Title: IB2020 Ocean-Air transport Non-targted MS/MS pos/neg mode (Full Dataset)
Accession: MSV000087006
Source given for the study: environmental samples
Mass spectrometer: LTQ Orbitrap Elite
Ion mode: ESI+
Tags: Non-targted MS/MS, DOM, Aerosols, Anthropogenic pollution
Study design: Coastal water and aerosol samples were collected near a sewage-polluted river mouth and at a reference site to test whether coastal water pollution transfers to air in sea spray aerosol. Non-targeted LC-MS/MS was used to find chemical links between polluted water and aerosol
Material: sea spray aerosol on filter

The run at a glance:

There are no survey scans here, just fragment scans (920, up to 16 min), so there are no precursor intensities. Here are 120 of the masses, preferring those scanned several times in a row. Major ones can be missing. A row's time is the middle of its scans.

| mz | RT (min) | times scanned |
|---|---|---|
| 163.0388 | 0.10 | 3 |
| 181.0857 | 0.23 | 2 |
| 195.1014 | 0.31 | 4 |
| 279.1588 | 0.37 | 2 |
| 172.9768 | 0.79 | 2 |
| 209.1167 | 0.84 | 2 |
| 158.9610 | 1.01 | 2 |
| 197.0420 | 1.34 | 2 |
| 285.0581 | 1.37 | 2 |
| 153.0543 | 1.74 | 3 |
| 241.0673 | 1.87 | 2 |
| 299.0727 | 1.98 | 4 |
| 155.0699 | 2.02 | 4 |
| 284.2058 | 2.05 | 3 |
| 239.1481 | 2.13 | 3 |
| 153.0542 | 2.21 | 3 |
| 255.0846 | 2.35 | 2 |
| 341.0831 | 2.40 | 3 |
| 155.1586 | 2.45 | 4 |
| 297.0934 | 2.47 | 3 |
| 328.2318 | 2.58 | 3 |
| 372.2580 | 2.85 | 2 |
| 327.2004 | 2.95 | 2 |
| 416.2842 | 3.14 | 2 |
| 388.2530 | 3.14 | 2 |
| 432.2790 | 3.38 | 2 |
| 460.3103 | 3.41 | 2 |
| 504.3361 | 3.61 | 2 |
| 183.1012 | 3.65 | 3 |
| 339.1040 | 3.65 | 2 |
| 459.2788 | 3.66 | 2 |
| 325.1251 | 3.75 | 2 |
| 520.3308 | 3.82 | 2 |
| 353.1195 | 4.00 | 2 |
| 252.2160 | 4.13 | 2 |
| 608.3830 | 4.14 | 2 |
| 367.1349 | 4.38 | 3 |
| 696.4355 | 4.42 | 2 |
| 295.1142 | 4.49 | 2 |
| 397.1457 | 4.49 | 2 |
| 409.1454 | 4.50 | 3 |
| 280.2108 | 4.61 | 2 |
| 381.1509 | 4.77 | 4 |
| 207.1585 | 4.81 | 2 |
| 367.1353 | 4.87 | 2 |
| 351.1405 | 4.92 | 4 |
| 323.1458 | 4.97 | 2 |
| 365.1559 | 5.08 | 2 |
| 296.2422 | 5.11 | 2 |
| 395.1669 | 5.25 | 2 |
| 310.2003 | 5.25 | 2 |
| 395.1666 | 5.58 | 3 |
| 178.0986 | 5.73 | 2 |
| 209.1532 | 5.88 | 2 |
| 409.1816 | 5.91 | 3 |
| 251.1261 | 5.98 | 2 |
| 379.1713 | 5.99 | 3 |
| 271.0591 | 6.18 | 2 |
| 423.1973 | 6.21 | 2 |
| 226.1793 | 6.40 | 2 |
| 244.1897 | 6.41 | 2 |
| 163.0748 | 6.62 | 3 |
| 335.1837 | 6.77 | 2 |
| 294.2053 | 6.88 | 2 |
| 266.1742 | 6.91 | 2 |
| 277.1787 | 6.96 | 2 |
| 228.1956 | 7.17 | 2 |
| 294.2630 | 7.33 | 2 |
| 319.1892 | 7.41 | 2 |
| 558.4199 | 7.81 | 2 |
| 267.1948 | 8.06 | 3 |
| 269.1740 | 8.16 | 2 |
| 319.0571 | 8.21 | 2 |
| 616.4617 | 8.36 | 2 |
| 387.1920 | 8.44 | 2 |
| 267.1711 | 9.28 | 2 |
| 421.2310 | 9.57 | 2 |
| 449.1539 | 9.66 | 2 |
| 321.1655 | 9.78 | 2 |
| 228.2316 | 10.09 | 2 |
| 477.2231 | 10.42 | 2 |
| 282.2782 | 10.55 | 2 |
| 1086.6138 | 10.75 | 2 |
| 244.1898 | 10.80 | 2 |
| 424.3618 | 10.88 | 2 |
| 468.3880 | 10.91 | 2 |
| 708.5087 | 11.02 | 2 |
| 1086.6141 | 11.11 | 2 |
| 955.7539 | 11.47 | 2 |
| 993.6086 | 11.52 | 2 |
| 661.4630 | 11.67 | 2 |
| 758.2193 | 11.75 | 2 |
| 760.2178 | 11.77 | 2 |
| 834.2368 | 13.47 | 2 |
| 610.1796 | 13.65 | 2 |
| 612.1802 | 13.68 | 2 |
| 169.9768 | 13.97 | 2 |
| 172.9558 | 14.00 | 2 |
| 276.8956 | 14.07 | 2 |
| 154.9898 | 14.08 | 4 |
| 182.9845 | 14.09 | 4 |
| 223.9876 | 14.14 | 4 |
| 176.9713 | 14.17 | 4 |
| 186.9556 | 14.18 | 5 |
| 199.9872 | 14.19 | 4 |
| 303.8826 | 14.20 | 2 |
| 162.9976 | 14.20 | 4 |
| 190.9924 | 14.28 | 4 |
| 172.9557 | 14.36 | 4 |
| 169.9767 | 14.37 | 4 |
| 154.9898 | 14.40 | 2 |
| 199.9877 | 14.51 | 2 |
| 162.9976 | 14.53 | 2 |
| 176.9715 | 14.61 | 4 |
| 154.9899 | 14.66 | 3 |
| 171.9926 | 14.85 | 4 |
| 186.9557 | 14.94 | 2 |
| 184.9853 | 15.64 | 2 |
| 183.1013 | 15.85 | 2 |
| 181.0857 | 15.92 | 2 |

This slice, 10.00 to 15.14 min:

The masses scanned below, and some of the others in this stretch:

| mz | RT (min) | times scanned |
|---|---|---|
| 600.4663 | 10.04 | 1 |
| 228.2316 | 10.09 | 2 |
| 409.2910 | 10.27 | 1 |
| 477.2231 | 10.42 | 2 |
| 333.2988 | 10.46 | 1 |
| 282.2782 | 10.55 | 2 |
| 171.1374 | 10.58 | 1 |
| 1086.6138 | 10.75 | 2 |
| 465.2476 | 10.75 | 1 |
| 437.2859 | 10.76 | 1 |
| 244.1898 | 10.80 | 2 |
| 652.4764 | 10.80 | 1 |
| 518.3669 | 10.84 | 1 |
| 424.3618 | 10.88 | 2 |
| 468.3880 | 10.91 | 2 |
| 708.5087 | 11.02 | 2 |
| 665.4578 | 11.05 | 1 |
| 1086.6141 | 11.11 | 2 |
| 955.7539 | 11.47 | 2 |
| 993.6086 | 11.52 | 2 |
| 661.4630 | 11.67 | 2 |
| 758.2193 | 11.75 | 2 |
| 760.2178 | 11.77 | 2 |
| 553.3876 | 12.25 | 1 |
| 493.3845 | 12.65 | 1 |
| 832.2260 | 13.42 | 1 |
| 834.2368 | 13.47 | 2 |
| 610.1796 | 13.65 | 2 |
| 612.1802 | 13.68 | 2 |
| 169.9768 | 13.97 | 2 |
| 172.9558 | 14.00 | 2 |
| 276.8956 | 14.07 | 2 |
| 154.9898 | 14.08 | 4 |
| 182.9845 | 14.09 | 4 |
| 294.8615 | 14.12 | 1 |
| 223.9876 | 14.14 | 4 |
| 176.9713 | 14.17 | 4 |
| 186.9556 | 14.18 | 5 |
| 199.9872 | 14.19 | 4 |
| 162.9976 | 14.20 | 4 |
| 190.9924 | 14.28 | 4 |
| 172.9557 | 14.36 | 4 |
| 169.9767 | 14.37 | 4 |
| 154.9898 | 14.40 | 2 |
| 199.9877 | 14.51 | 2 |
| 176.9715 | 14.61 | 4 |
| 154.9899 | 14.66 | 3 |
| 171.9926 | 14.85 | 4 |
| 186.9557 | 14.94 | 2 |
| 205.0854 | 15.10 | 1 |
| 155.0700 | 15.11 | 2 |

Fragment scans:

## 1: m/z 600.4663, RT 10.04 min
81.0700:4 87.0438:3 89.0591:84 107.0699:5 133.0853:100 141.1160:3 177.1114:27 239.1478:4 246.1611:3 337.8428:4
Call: [M+NH4]+ of C30H62O10; probably Polidocanol, CCCCCCCCCCCCOCCOCCOCCOCCOCCOCCOCCOCCOCCO or a near isomer. Class: Organooxygen compounds.
Peaks:
  177.1114: C8H17O4+
  133.0853: C6H13O3+
  107.0699: C4H11O3+
  89.0591: C4H9O2+

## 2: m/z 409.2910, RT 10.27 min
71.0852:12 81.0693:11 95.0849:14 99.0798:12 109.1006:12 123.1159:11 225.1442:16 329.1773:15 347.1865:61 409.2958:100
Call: Small ions: 123.1159 C9H15+, 109.1006 C8H13+, 99.0798 C6H11O+, 95.0849 C7H11+, 81.0693 C6H9+, 71.0852 C5H11+.

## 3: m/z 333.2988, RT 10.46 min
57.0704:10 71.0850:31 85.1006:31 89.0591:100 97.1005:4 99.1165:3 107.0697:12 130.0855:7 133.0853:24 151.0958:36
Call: Tentatively 2-[2-(2-tridecoxyethoxy)ethoxy]ethanol, CCCCCCCCCCCCCOCCOCCOCCO or a related isomer (C19H40O4, [M+H]+). Class: Organooxygen compounds.
Peaks:
  151.0958: C6H15O4+
  107.0697: C4H11O3+
  85.1006: C6H13+
  71.0850: C5H11+
  57.0704: C4H9+

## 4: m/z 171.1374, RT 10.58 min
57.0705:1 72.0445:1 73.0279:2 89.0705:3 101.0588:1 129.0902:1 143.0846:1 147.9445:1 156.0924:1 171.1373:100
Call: C10H19O2+; most likely C10H18O2 as [M+H]+. No structure assigned.

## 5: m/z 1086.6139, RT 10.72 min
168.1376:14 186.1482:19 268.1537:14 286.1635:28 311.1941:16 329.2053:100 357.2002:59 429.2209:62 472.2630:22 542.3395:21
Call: C51H88N7O18+; most likely C51H84N6O18 as [M+NH4]+. No structure assigned.
Peaks:
  429.2209: C20H33N2O8+
  357.2002: C17H29N2O6+
  329.2053: C16H29N2O5+
  286.1635: C14H24NO5+
  186.1482: C10H20NO2+
  168.1376: C10H18NO+

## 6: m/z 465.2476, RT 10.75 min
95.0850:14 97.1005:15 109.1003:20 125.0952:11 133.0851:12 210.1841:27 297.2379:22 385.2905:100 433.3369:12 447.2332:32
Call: Tentative composition C25H37O8+. This scan alone may not settle the call.

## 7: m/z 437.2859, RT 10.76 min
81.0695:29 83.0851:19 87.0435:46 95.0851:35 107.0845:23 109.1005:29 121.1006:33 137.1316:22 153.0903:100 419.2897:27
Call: Small ions: 153.0903 C9H13O2+, 137.1316 C10H17+, 121.1006 C9H13+, 109.1005 C8H13+, 107.0845 C8H11+, 95.0851 C7H11+, 87.0435 C4H7O2+, 83.0851 C6H11+, 81.0695 C6H9+.

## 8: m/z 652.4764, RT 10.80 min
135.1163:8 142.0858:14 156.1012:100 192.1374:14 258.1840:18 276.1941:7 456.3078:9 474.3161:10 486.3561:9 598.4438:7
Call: Tentative composition C37H66NO8+.
Peaks:
  598.4438: C37H60NO5+
  276.1941: C17H26NO2+
  258.1840: C17H24NO+
  192.1374: C12H18NO+
  156.1012: C8H14NO2+
  142.0858: C7H12NO2+
  135.1163: C10H15+

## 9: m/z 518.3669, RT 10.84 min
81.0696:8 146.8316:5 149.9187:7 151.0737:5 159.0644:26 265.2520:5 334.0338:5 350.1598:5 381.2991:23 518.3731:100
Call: Small ions: 159.0644 C7H11O4+, 81.0696 C6H9+.

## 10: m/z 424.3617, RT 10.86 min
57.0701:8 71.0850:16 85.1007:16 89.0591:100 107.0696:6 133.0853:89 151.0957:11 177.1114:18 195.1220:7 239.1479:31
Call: [M+NH4]+ of C22H46O6; probably Laureth-5, CCCCCCCCCCCCOCCOCCOCCOCCOCCO or a near isomer. Class: Organooxygen compounds.
Peaks:
  239.1479: C10H23O6+
  195.1220: C8H19O5+
  151.0957: C6H15O4+
  107.0696: C4H11O3+
  85.1007: C6H13+
  71.0850: C5H11+
  57.0701: C4H9+

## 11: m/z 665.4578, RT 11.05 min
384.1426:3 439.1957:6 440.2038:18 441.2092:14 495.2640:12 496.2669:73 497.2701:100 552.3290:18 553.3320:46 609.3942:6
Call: Tentative composition C42H64O4P+. The selected precursor is its M+2 isotope peak.

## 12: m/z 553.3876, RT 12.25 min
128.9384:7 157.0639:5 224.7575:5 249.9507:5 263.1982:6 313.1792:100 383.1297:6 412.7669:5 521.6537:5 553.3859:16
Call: Tentative composition C30H58NaO5S+. This scan alone may not settle the call.
Structure candidates for C30H58O5S [M+Na]+, most likely first:
  Didodecyl 3,3'-sulphinylbispropionate, CCCCCCCCCCCCOC(=O)CC[S+]([O-])CCC(=O)OCCCCCCCCCCCC (24%)
  none of these (76%)
Peaks:
  553.3859: C30H58NaO5S+ (precursor)
  313.1792: C15H30NaO3S+
  157.0639: C11H9O+

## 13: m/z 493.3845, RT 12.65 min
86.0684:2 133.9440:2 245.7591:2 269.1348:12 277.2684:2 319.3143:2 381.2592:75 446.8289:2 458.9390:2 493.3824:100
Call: C28H54NaO5+; most likely C28H54O5 as [M+Na]+. No structure assigned. This scan alone may not settle the call.
Peaks:
  493.3824: C28H54NaO5+ (precursor)
  381.2592: C20H38NaO5+
  269.1348: C12H22NaO5+

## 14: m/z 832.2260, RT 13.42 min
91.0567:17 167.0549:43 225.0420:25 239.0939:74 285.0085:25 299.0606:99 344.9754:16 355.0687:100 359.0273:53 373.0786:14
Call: Likely siloxane background ion.

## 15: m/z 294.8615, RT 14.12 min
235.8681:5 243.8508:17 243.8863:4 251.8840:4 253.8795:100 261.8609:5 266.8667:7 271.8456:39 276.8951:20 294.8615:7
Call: Likely inorganic or metal-containing ion.

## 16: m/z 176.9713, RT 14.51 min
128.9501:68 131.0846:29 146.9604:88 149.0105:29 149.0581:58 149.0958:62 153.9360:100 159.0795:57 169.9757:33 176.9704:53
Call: Likely metal adduct ion. This scan alone may not settle the call.

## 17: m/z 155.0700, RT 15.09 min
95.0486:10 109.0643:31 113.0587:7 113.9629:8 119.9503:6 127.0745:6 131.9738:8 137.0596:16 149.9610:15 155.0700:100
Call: C8H11O3+; most likely C8H10O3 as [M+H]+. No structure assigned.
Peaks:
  155.0700: C8H11O3+ (precursor)
  137.0596: C8H9O2+
  127.0745: C7H11O2+
  113.0587: C6H9O2+
  109.0643: C7H9O+
  95.0486: C6H7O+

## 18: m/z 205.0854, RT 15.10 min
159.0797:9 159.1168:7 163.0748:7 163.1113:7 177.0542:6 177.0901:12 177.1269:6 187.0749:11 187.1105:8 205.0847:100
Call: Composition C12H13O3+; not identified further. This scan alone may not settle the call.
Peaks:
  205.0847: C12H13O3+ (precursor)
  187.0749: C12H11O2+
  177.0901: C11H13O2+
  177.0542: C10H9O3+
  163.0748: C10H11O2+
  159.0797: C11H11O+

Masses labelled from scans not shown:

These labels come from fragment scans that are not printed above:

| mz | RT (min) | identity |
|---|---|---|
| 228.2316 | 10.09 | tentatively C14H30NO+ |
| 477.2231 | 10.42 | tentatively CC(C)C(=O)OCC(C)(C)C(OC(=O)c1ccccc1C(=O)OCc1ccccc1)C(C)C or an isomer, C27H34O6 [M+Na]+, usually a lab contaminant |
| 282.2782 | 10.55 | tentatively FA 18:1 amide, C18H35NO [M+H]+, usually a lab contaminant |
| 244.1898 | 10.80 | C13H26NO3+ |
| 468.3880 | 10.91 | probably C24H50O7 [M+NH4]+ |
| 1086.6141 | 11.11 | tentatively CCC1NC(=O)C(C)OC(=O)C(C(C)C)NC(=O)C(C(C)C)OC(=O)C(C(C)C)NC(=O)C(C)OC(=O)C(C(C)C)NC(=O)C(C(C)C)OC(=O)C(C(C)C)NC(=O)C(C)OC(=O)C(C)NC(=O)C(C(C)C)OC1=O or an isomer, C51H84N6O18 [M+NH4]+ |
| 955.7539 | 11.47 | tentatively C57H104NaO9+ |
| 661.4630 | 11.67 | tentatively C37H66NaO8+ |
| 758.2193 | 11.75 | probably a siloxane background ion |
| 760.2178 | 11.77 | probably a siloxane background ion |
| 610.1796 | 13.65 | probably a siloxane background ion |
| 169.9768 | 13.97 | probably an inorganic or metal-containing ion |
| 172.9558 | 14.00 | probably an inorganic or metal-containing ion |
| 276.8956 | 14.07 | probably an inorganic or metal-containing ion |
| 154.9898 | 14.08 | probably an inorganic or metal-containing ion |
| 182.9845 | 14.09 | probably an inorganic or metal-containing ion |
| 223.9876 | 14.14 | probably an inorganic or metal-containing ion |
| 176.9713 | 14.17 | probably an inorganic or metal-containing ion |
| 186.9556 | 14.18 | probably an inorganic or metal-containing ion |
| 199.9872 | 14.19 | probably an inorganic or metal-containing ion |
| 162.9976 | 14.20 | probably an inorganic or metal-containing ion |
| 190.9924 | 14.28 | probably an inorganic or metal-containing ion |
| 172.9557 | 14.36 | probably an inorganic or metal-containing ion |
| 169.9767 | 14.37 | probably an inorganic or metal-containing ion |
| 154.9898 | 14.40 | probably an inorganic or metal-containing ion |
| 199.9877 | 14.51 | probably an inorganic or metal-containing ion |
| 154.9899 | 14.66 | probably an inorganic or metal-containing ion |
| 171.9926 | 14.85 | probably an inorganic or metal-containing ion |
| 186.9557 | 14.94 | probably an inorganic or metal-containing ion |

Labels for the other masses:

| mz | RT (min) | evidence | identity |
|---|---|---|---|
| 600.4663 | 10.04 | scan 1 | likely Polidocanol or an isomer, C30H62O10 [M+NH4]+, usually a lab contaminant |
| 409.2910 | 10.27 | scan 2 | unknown |
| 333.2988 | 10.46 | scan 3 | tentatively 2-[2-(2-tridecoxyethoxy)ethoxy]ethanol or an isomer, C19H40O4 [M+H]+, usually a lab contaminant |
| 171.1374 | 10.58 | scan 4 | probably C10H18O2 [M+H]+ |
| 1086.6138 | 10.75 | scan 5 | probably C51H84N6O18 [M+NH4]+ |
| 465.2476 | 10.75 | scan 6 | tentatively C25H37O8+ |
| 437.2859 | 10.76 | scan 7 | unknown |
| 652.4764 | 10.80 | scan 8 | tentatively C37H66NO8+ |
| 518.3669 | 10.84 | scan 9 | unknown |
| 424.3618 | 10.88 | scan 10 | likely Laureth-5 or an isomer, C22H46O6 [M+NH4]+, usually a lab contaminant |
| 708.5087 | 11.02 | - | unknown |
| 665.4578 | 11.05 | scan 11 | perhaps an isotope peak of C42H64O4P+ |
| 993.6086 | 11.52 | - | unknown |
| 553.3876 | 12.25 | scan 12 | tentatively C30H58NaO5S+ |
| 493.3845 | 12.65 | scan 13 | probably C28H54O5 [M+Na]+ |
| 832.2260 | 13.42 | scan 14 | probably a siloxane background ion |
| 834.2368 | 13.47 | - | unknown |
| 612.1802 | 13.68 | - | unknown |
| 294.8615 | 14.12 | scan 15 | probably an inorganic or metal-containing ion |
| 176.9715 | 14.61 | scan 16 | probably a metal adduct ion |
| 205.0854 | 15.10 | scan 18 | probably C12H13O3+ |
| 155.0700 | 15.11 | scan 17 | probably C8H10O3 [M+H]+ |